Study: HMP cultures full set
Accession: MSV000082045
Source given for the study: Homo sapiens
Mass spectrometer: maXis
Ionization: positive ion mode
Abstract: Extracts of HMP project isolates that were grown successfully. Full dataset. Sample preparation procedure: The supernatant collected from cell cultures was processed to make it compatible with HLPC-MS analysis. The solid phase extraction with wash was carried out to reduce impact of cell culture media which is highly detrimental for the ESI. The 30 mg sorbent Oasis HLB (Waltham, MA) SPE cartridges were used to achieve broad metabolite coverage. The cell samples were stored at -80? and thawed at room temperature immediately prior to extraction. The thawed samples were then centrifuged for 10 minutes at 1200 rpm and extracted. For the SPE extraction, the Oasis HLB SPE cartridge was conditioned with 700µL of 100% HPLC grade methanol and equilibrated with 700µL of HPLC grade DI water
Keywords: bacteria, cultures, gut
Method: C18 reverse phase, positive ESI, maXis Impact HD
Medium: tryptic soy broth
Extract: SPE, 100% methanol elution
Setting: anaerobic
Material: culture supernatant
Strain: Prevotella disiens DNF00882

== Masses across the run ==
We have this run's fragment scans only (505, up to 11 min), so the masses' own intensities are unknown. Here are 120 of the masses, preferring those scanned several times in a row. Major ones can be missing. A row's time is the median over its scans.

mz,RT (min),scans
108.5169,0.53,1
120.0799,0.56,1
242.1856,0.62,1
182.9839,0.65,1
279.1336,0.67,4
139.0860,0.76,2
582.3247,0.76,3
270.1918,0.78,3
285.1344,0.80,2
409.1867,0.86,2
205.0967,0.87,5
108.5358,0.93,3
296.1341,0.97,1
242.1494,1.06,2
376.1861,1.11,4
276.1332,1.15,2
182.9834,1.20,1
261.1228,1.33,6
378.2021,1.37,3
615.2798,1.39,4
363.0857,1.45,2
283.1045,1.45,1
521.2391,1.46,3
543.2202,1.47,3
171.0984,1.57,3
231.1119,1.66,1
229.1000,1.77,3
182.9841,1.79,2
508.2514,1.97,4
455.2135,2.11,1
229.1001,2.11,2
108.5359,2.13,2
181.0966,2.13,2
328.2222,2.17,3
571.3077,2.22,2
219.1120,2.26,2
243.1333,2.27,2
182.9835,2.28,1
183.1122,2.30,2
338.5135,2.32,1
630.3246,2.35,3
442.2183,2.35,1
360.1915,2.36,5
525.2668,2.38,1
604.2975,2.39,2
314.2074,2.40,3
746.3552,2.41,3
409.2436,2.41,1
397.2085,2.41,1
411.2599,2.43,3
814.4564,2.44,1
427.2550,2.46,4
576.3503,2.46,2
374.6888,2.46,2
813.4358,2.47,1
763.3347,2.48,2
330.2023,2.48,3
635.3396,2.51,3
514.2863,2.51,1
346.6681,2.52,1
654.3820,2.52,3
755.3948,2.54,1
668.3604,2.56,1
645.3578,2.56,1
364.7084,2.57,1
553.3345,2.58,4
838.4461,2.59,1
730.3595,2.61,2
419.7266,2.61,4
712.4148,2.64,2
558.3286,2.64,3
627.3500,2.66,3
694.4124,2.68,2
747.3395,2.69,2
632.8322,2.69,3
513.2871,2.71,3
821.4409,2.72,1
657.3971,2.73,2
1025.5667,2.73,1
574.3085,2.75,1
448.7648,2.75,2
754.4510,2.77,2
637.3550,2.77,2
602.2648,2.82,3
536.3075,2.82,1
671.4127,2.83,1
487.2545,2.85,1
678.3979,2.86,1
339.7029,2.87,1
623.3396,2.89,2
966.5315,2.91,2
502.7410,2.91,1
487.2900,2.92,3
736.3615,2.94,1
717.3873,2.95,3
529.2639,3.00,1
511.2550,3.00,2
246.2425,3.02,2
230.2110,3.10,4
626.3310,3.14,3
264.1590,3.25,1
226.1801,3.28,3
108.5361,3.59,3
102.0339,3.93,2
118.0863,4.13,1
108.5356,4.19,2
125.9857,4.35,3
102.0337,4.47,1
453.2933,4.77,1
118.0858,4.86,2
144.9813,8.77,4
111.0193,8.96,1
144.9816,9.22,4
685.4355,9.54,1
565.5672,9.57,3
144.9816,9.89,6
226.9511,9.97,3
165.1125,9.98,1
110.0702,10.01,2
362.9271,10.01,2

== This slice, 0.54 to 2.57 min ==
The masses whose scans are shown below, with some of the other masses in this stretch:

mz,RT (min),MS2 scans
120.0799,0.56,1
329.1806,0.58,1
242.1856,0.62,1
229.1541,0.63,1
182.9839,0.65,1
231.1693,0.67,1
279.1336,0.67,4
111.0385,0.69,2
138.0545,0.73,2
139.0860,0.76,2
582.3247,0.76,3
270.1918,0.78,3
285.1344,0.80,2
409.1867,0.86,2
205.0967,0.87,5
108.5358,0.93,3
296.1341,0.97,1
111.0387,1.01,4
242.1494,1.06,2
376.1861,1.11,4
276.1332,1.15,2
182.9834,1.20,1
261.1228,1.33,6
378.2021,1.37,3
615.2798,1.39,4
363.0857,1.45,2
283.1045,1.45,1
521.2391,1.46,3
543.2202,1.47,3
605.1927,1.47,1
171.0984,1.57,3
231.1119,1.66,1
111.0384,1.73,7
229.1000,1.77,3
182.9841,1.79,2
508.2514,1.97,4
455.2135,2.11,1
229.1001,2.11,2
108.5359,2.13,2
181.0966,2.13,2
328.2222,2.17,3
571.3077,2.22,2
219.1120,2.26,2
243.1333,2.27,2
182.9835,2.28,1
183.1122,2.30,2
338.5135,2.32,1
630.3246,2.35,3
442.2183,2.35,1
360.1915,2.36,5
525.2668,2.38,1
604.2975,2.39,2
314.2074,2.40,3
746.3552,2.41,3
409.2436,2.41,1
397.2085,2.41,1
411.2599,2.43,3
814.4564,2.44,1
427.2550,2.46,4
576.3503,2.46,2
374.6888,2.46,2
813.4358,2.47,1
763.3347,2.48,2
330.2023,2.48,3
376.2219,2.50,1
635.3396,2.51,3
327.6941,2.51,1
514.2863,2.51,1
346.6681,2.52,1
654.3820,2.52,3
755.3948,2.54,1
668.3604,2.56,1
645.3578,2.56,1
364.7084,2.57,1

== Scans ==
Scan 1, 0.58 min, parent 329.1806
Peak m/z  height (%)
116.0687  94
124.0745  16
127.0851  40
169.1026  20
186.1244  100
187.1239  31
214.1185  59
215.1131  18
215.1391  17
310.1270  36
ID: C14H25N4O5+; most likely C14H24N4O5 as [M+H]+. No structure assigned. A better scan would help confirm this. Estimated probability 0.87.
Possible structures for C14H24N4O5 [M+H]+ (probability):
Asn-Val-Pro, CC(C)C(NC(=O)C(N)CC(N)=O)C(=O)N1CCCC1C(=O)O: 0.43
something else: 0.57

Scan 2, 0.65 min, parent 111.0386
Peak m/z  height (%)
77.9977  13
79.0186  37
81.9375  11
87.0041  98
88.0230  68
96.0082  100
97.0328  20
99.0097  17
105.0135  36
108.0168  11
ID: Not annotated.

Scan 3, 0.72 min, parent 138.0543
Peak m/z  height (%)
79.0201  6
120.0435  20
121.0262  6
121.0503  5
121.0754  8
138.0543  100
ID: Mass differences fit H2O to 120.0435. Ion formula C7H8NO2+; adduct and structure open.

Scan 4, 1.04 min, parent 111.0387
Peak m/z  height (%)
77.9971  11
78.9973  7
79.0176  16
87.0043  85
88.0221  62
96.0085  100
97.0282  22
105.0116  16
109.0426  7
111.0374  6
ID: Not annotated.

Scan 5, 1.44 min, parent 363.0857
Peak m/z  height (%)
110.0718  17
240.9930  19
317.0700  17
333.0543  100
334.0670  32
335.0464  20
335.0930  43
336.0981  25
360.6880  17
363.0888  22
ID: Best ion formula, uncertain: C21H15O6+. A better scan would help confirm this. Some main peaks are unassigned, so the spectrum may be mixed.

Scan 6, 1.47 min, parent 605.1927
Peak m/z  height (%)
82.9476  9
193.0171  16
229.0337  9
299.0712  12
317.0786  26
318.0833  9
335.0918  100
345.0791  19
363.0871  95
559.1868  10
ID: Ranked ion formulas (unconfirmed): C35H29N2O8+ 0.08.

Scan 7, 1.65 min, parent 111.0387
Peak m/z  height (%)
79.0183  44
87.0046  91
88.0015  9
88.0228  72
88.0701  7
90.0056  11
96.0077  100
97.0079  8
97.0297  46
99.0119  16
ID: Unassigned.

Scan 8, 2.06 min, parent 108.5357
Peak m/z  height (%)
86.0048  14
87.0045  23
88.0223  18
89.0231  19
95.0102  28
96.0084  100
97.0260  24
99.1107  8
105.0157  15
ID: Not annotated.

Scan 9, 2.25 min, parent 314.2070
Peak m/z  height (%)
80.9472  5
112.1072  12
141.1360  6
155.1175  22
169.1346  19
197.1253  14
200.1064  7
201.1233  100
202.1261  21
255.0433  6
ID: C15H28N3O4+; most likely C15H27N3O4 as [M+H]+. No structure assigned. Estimated probability 0.90. Class: Carboxylic acids and derivatives.
Possible structures for C15H27N3O4 [M+H]+ (probability):
CC(C)CC(N)C(=O)N1CCC(C(=O)NC(C)C(=O)O)CC1: 0.19
something else: 0.81

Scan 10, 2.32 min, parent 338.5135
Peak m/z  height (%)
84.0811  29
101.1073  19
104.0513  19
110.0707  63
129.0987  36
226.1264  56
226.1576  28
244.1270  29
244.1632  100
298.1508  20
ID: Fragments with one fitting formula: 101.1073 C5H13N2+, 84.0811 C5H10N+.

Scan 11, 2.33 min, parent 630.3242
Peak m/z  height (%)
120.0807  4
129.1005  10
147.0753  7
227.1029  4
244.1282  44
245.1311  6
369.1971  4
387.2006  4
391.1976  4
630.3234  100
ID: Assigned ions: 369.1971 C13H29N4O8+, 147.0753 C5H11N2O3+, 120.0807 C8H10N+. C30H44N7O8+; most likely C30H43N7O8 as [M+H]+. No structure assigned. Estimated probability 0.94. Class: Polypeptides.
Possible structures for C30H43N7O8 [M+H]+ (probability):
NCCCCC(NC(=O)C1CCC(=O)N1)C(=O)NC(Cc1ccccc1)C(=O)N1CCCC1C(=O)NC(CCC(N)=O)C(=O)O (in silico): 0.23
something else: 0.77

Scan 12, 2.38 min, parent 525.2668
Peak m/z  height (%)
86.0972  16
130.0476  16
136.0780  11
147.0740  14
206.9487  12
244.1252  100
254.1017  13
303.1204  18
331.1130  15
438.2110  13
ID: C23H37N6O8+; most likely C23H36N6O8 as [M+H]+. No structure assigned. A better scan would help confirm this. Estimated probability 0.71.

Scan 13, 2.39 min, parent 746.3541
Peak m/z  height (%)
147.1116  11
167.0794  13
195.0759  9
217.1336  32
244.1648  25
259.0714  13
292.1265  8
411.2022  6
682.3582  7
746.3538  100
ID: Fragment formulas: 244.1648 C11H22N3O3+, 217.1336 C13H17N2O+, 195.0759 C9H11N2O3+, 147.1116 C6H15N2O2+. C35H52N7O9S+; most likely C35H51N7O9S as [M+H]+. No structure assigned. Estimated probability 0.85. Class: Polypeptides.

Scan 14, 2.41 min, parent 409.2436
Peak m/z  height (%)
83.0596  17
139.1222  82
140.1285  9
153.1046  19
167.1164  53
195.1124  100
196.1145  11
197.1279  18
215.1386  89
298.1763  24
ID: C20H33N4O5+; most likely C20H32N4O5 as [M+H]+. No structure assigned. Estimated probability 0.94. Class: Carboxylic acids and derivatives.
Possible structures for C20H32N4O5 [M+H]+ (probability):
CC(C)C(NC(=O)C1CCCN1C(=O)C1CCCN1C(=O)C1CCCN1)C(=O)O (in silico): 0.07
CC(C)C(NC(=O)C1CCCN1C(=O)C1CCCN1)C(=O)N1CCCC1C(=O)O (in silico): 0.05
something else: 0.88

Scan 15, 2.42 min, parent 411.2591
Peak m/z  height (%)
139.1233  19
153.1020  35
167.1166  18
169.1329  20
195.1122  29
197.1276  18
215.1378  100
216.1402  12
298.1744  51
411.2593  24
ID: C20H35N4O5+; most likely C20H34N4O5 as [M+H]+. No structure assigned. Estimated probability 0.92.

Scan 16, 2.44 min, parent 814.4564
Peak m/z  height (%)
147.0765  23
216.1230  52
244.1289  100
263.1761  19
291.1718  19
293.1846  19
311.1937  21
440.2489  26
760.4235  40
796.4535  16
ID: Mass differences fit 3 H2O to 760.4235.

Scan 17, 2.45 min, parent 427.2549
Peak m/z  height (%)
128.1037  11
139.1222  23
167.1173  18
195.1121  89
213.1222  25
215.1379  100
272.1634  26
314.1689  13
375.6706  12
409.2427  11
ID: Mass differences fit H2O to 409.2427. Fragment formulas: 272.1634 C17H22NO2+, 215.1379 C10H19N2O3+, 213.1222 C10H17N2O3+, 195.1121 C10H15N2O2+, 167.1173 C9H15N2O+, 139.1222 C8H15N2+. C20H35N4O6+; most likely C20H34N4O6 as [M+H]+. No structure assigned. Estimated probability 0.80.

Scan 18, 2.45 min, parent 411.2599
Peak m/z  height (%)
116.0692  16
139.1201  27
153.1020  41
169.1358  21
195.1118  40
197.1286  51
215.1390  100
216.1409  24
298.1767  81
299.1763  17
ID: C20H35N4O5+; most likely C20H34N4O5 as [M+H]+. No structure assigned. Estimated probability 0.88.

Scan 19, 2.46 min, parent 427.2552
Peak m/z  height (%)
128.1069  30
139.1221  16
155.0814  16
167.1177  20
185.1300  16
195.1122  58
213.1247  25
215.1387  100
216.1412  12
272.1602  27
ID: C20H35N4O6+; most likely C20H34N4O6 as [M+H]+. No structure assigned. A better scan would help confirm this. Estimated probability 0.76.

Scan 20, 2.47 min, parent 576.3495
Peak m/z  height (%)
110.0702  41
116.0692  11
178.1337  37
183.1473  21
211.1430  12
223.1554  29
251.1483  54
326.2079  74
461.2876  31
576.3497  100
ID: Fragment formulas: 178.1337 C10H16N3+, 110.0702 C5H8N3+. C28H46N7O6+; most likely C28H45N7O6 as [M+H]+. No structure assigned. Estimated probability 0.91. Class: Polypeptides.
Possible structures for C28H45N7O6 [M+H]+ (probability):
CC(C)CC(NC(=O)C1CCCN1C(=O)C(CC(C)C)NC(=O)C(N)Cc1cnc[nH]1)C(=O)N1CCCC1C(=O)O: 0.13
CCC(C)C(NC(=O)C1CCCN1C(=O)C(NC(=O)C(N)Cc1cnc[nH]1)C(C)CC)C(=O)N1CCCC1C(=O)O (in silico): 0.04
CCC(C)C(NC(=O)C(N)Cc1cnc[nH]1)C(=O)N1CCCC1C(=O)NC(CC(C)C)C(=O)N1CCCC1C(=O)O (in silico): 0.03
something else: 0.80

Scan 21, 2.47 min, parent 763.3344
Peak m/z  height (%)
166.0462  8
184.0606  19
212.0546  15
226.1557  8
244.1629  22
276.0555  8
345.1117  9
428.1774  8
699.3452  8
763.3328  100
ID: Not annotated.

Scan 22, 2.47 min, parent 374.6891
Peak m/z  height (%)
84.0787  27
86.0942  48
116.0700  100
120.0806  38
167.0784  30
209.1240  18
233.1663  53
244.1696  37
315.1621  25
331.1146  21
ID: Fragments with one fitting formula: 120.0806 C8H10N+, 116.0700 C5H10NO2+.

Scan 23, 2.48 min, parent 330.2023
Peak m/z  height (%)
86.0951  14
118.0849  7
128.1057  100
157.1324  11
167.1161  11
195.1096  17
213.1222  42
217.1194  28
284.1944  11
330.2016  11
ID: Mass differences fit CH2O2 to 284.1944. Best ion formula, uncertain: C15H28N3O5+. Estimated probability 0.77.

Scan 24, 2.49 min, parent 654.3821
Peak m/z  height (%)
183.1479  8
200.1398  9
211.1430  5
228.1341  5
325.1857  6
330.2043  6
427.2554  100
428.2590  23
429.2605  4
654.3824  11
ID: Assigned ions: 200.1398 C9H18N3O2+, 183.1479 C10H19N2O+. [M+H]+ of C30H51N7O9; a weak lead is CCC(C)C(NC(=O)C(N)CC(N)=O)C(=O)N1CCCC1C(=O)N1CCCC1C(=O)NC(CC(C)C)C(=O)NC(C(=O)O)C(C)O or something close to it. Estimated probability 0.52. Class: Polypeptides.
Possible structures for C30H51N7O9 [M+H]+ (probability):
CCC(C)C(NC(=O)C(N)CC(N)=O)C(=O)N1CCCC1C(=O)N1CCCC1C(=O)NC(CC(C)C)C(=O)NC(C(=O)O)C(C)O: 0.37
CC(C)CC(NC(=O)C1CCCN1C(=O)C1CCCN1C(=O)C(CC(C)C)NC(=O)C(N)CC(N)=O)C(=O)NC(C(=O)O)C(C)O: 0.06
something else: 0.57

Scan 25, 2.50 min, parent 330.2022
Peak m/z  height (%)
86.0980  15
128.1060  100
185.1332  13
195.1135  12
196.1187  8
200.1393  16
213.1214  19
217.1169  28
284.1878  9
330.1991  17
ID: Best ion formula, uncertain: C15H28N3O5+. Estimated probability 0.60.

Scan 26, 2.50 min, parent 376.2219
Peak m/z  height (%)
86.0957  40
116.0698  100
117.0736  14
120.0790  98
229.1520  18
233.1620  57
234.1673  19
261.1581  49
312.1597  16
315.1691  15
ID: Peaks explained: 312.1597 C19H22NO3+, 261.1581 C15H21N2O2+, 116.0698 C5H10NO2+, 86.0957 C5H12N+. C20H30N3O4+; most likely C20H29N3O4 as [M+H]+. No structure assigned. Estimated probability 0.92. Class: Carboxylic acids and derivatives.
Possible structures for C20H29N3O4 [M+H]+ (probability):
Phe-Ile-Pro, CCC(C)C(NC(=O)C(N)Cc1ccccc1)C(=O)N1CCCC1C(=O)O: 0.09
Phe-Leu-Pro, CC(C)CC(NC(=O)C(N)Cc1ccccc1)C(=O)N1CCCC1C(=O)O: 0.06
something else: 0.85

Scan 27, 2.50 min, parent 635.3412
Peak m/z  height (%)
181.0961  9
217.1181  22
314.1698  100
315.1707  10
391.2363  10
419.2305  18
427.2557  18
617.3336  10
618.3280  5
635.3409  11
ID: C30H47N6O9+; most likely C30H46N6O9 as [M+H]+. No structure assigned. Estimated probability 0.89.
Possible structures for C30H46N6O9 [M+H]+ (probability):
CC(C)CC(NC(=O)C1CCCN1C(=O)C1CCC(=O)N1)C(=O)N1CCCC1C(=O)N1CCCC1C(=O)NC(C(=O)O)C(C)O (in silico): 0.13
CCC(C)C(NC(=O)C1CCCN1C(=O)C1CCC(=O)N1)C(=O)N1CCCC1C(=O)N1CCCC1C(=O)NC(C(=O)O)C(C)O (in silico): 0.03
something else: 0.84

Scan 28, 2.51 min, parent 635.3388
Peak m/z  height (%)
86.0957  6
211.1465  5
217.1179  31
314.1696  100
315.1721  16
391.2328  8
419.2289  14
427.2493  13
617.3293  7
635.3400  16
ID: Fragments: 617.3293 C30H45N6O8+, 314.1696 C14H24N3O5+, 211.1465 C16H19+, 86.0957 C5H12N+. C30H47N6O9+; most likely C30H46N6O9 as [M+H]+. No structure assigned. Estimated probability 0.90.
Possible structures for C30H46N6O9 [M+H]+ (probability):
CC(C)CC(NC(=O)C1CCCN1C(=O)C1CCC(=O)N1)C(=O)N1CCCC1C(=O)N1CCCC1C(=O)NC(C(=O)O)C(C)O (in silico): 0.13
CCC(C)C(NC(=O)C1CCCN1C(=O)C1CCC(=O)N1)C(=O)N1CCCC1C(=O)N1CCCC1C(=O)NC(C(=O)O)C(C)O (in silico): 0.03
something else: 0.84

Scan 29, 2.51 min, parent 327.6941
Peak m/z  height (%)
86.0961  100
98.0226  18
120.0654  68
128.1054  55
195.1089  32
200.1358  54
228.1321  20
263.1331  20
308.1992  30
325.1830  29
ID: Fragments with one fitting formula: 120.0654 C4H10NO3+, 86.0961 C5H12N+.

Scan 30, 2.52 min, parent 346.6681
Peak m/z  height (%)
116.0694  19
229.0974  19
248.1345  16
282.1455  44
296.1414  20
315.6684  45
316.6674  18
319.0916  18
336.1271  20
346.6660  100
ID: Fragments with one fitting formula: 116.0694 C5H10NO2+.

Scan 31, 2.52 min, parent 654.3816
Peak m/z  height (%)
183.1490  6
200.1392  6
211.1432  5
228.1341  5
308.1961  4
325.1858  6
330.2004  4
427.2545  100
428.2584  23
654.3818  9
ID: [M+H]+ of C30H51N7O9; a weak lead is CCC(C)C(NC(=O)C(N)CC(N)=O)C(=O)N1CCCC1C(=O)N1CCCC1C(=O)NC(CC(C)C)C(=O)NC(C(=O)O)C(C)O or something close to it. Estimated probability 0.52. Class: Polypeptides.
Possible structures for C30H51N7O9 [M+H]+ (probability):
CCC(C)C(NC(=O)C(N)CC(N)=O)C(=O)N1CCCC1C(=O)N1CCCC1C(=O)NC(CC(C)C)C(=O)NC(C(=O)O)C(C)O: 0.37
CC(C)CC(NC(=O)C1CCCN1C(=O)C1CCCN1C(=O)C(CC(C)C)NC(=O)C(N)CC(N)=O)C(=O)NC(C(=O)O)C(C)O: 0.06
something else: 0.57

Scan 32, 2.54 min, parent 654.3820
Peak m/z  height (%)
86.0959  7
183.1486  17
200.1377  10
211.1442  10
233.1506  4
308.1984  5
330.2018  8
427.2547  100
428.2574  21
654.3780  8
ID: Fragments: 211.1442 C11H19N2O2+, 183.1486 C10H19N2O+, 86.0959 C5H12N+. [M+H]+ of C30H51N7O9; a weak lead is CCC(C)C(NC(=O)C(N)CC(N)=O)C(=O)N1CCCC1C(=O)N1CCCC1C(=O)NC(CC(C)C)C(=O)NC(C(=O)O)C(C)O or something close to it. Estimated probability 0.52. Class: Polypeptides.
Possible structures for C30H51N7O9 [M+H]+ (probability):
CCC(C)C(NC(=O)C(N)CC(N)=O)C(=O)N1CCCC1C(=O)N1CCCC1C(=O)NC(CC(C)C)C(=O)NC(C(=O)O)C(C)O: 0.37
CC(C)CC(NC(=O)C1CCCN1C(=O)C1CCCN1C(=O)C(CC(C)C)NC(=O)C(N)CC(N)=O)C(=O)NC(C(=O)O)C(C)O: 0.06
something else: 0.57

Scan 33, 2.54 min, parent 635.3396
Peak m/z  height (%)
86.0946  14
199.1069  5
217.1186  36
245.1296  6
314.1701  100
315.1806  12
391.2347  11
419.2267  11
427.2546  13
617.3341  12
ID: Assigned product ions: 314.1701 C14H24N3O5+, 245.1296 C14H17N2O2+. C30H47N6O9+; most likely C30H46N6O9 as [M+H]+. No structure assigned. Estimated probability 0.90.
Possible structures for C30H46N6O9 [M+H]+ (probability):
CC(C)CC(NC(=O)C1CCCN1C(=O)C1CCC(=O)N1)C(=O)N1CCCC1C(=O)N1CCCC1C(=O)NC(C(=O)O)C(C)O (in silico): 0.13
CCC(C)C(NC(=O)C1CCCN1C(=O)C1CCC(=O)N1)C(=O)N1CCCC1C(=O)N1CCCC1C(=O)NC(C(=O)O)C(C)O (in silico): 0.03
something else: 0.84

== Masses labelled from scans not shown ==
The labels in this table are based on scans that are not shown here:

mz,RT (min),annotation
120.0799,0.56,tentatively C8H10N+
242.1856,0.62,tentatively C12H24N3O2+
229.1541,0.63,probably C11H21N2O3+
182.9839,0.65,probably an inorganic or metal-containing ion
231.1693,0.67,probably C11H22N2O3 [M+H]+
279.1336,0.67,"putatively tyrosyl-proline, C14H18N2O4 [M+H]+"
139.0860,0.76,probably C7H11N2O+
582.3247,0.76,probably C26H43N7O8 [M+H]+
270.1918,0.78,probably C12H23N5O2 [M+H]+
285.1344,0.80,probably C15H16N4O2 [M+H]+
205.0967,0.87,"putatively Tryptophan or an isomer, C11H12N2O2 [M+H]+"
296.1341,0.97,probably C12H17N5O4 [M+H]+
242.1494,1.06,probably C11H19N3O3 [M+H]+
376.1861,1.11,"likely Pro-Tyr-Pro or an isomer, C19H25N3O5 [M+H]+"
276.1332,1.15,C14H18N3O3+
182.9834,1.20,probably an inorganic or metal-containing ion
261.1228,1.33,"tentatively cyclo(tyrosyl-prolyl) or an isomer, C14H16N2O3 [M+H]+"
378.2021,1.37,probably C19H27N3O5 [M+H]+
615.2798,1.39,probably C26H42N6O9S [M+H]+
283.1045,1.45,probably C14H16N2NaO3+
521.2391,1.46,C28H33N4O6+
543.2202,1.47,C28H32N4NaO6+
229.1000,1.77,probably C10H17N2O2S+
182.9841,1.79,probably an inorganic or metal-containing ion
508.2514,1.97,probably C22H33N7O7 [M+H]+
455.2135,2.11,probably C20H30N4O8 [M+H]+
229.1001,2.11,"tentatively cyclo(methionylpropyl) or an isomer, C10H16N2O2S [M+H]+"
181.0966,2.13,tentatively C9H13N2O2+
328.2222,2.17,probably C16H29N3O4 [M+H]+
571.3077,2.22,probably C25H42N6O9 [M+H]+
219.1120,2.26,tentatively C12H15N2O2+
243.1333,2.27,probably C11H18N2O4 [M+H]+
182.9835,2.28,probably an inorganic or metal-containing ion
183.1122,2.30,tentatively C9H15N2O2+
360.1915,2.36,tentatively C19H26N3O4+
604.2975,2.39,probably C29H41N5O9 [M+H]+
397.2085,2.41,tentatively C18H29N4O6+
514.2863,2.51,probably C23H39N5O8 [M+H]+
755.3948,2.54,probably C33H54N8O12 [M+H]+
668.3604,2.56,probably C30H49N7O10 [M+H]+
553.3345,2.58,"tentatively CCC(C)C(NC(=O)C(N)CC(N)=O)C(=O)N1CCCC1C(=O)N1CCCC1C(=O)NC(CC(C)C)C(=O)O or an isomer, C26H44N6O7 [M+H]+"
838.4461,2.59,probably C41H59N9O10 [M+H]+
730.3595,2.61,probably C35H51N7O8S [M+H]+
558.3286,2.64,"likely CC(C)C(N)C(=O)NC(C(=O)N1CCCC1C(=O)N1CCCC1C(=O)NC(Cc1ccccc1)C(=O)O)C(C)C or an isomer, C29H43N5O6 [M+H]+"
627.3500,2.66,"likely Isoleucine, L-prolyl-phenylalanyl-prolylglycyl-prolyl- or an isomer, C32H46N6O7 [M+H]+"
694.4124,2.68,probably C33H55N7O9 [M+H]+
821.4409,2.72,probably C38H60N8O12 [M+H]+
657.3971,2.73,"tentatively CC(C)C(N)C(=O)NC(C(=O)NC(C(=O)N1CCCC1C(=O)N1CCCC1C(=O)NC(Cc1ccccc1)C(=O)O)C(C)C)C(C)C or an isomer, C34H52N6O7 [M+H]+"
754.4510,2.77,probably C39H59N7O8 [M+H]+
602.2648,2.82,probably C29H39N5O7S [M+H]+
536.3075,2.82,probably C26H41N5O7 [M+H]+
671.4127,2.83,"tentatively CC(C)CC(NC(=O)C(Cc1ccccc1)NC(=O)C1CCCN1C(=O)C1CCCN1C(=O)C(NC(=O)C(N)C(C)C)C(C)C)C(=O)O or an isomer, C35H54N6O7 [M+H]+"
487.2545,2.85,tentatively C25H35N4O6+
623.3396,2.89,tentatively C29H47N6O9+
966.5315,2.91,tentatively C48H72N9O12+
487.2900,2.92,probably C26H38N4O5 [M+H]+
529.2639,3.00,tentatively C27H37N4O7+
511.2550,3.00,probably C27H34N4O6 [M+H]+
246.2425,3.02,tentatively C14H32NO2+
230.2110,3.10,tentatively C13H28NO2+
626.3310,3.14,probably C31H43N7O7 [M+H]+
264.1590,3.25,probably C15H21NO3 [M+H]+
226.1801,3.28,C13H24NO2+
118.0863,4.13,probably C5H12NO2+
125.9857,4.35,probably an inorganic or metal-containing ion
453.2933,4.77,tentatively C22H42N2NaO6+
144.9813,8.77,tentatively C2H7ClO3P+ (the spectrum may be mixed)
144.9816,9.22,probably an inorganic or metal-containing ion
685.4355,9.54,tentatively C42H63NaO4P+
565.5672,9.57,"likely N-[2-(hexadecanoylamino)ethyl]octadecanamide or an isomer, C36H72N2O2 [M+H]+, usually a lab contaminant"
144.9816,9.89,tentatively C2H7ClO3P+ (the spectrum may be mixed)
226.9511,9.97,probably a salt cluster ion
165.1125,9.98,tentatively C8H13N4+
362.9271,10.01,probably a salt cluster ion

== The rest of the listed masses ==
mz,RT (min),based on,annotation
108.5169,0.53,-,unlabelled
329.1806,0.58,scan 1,probably C14H24N4O5 [M+H]+
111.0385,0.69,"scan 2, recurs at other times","unlabelled (perhaps background, or a peak's tail)"
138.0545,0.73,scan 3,probably C7H8NO2+
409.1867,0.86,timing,probably [2M+H]+ of the molecule that gives 205.0967 (putatively Tryptophan or an isomer)
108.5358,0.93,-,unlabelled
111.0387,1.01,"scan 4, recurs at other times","unlabelled (perhaps background, or a peak's tail)"
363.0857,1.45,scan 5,tentatively C21H15O6+ (the spectrum may be mixed)
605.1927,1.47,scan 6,unlabelled
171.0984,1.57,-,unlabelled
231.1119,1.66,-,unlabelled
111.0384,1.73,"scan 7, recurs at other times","unlabelled (perhaps background, or a peak's tail)"
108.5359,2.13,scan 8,unlabelled
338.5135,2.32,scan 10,unlabelled
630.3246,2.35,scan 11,probably C30H43N7O8 [M+H]+
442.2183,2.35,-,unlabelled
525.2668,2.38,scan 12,probably C23H36N6O8 [M+H]+
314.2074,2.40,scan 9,probably C15H27N3O4 [M+H]+
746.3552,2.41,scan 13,probably C35H51N7O9S [M+H]+
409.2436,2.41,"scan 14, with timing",probably [M+H-H2O]+ of the molecule that gives 427.2550 (C20H34N4O6)
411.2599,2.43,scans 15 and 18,probably C20H34N4O5 [M+H]+
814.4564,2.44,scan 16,unlabelled
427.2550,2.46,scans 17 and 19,probably C20H34N4O6 [M+H]+
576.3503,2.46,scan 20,probably C28H45N7O6 [M+H]+
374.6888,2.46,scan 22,unlabelled
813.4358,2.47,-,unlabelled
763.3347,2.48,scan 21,unlabelled
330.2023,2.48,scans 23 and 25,tentatively C15H28N3O5+
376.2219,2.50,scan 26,probably C20H29N3O4 [M+H]+
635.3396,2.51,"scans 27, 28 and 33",probably C30H46N6O9 [M+H]+
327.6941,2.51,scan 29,unlabelled
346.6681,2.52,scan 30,unlabelled
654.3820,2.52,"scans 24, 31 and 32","tentatively CCC(C)C(NC(=O)C(N)CC(N)=O)C(=O)N1CCCC1C(=O)N1CCCC1C(=O)NC(CC(C)C)C(=O)NC(C(=O)O)C(C)O or an isomer, C30H51N7O9 [M+H]+"
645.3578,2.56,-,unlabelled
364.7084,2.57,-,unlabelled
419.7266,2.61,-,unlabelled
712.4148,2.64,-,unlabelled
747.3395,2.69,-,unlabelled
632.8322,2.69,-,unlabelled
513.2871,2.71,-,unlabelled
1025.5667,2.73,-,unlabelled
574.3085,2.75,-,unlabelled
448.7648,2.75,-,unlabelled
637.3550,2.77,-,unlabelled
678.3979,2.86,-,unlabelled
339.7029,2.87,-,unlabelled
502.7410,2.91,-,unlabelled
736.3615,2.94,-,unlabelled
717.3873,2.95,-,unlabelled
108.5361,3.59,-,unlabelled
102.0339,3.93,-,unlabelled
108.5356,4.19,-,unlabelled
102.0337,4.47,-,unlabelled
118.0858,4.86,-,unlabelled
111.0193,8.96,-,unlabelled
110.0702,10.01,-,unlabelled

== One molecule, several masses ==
- At 0.87 min, 2 masses probably come from one molecule, putatively Tryptophan or an isomer (C11H12N2O2): 205.0967 [M+H]+ and 409.1867 [2M+H]+.
- At 2.46 min, 2 masses probably come from one molecule, C20H34N4O6: 427.2550 [M+H]+ and 409.2436 [M+H-H2O]+.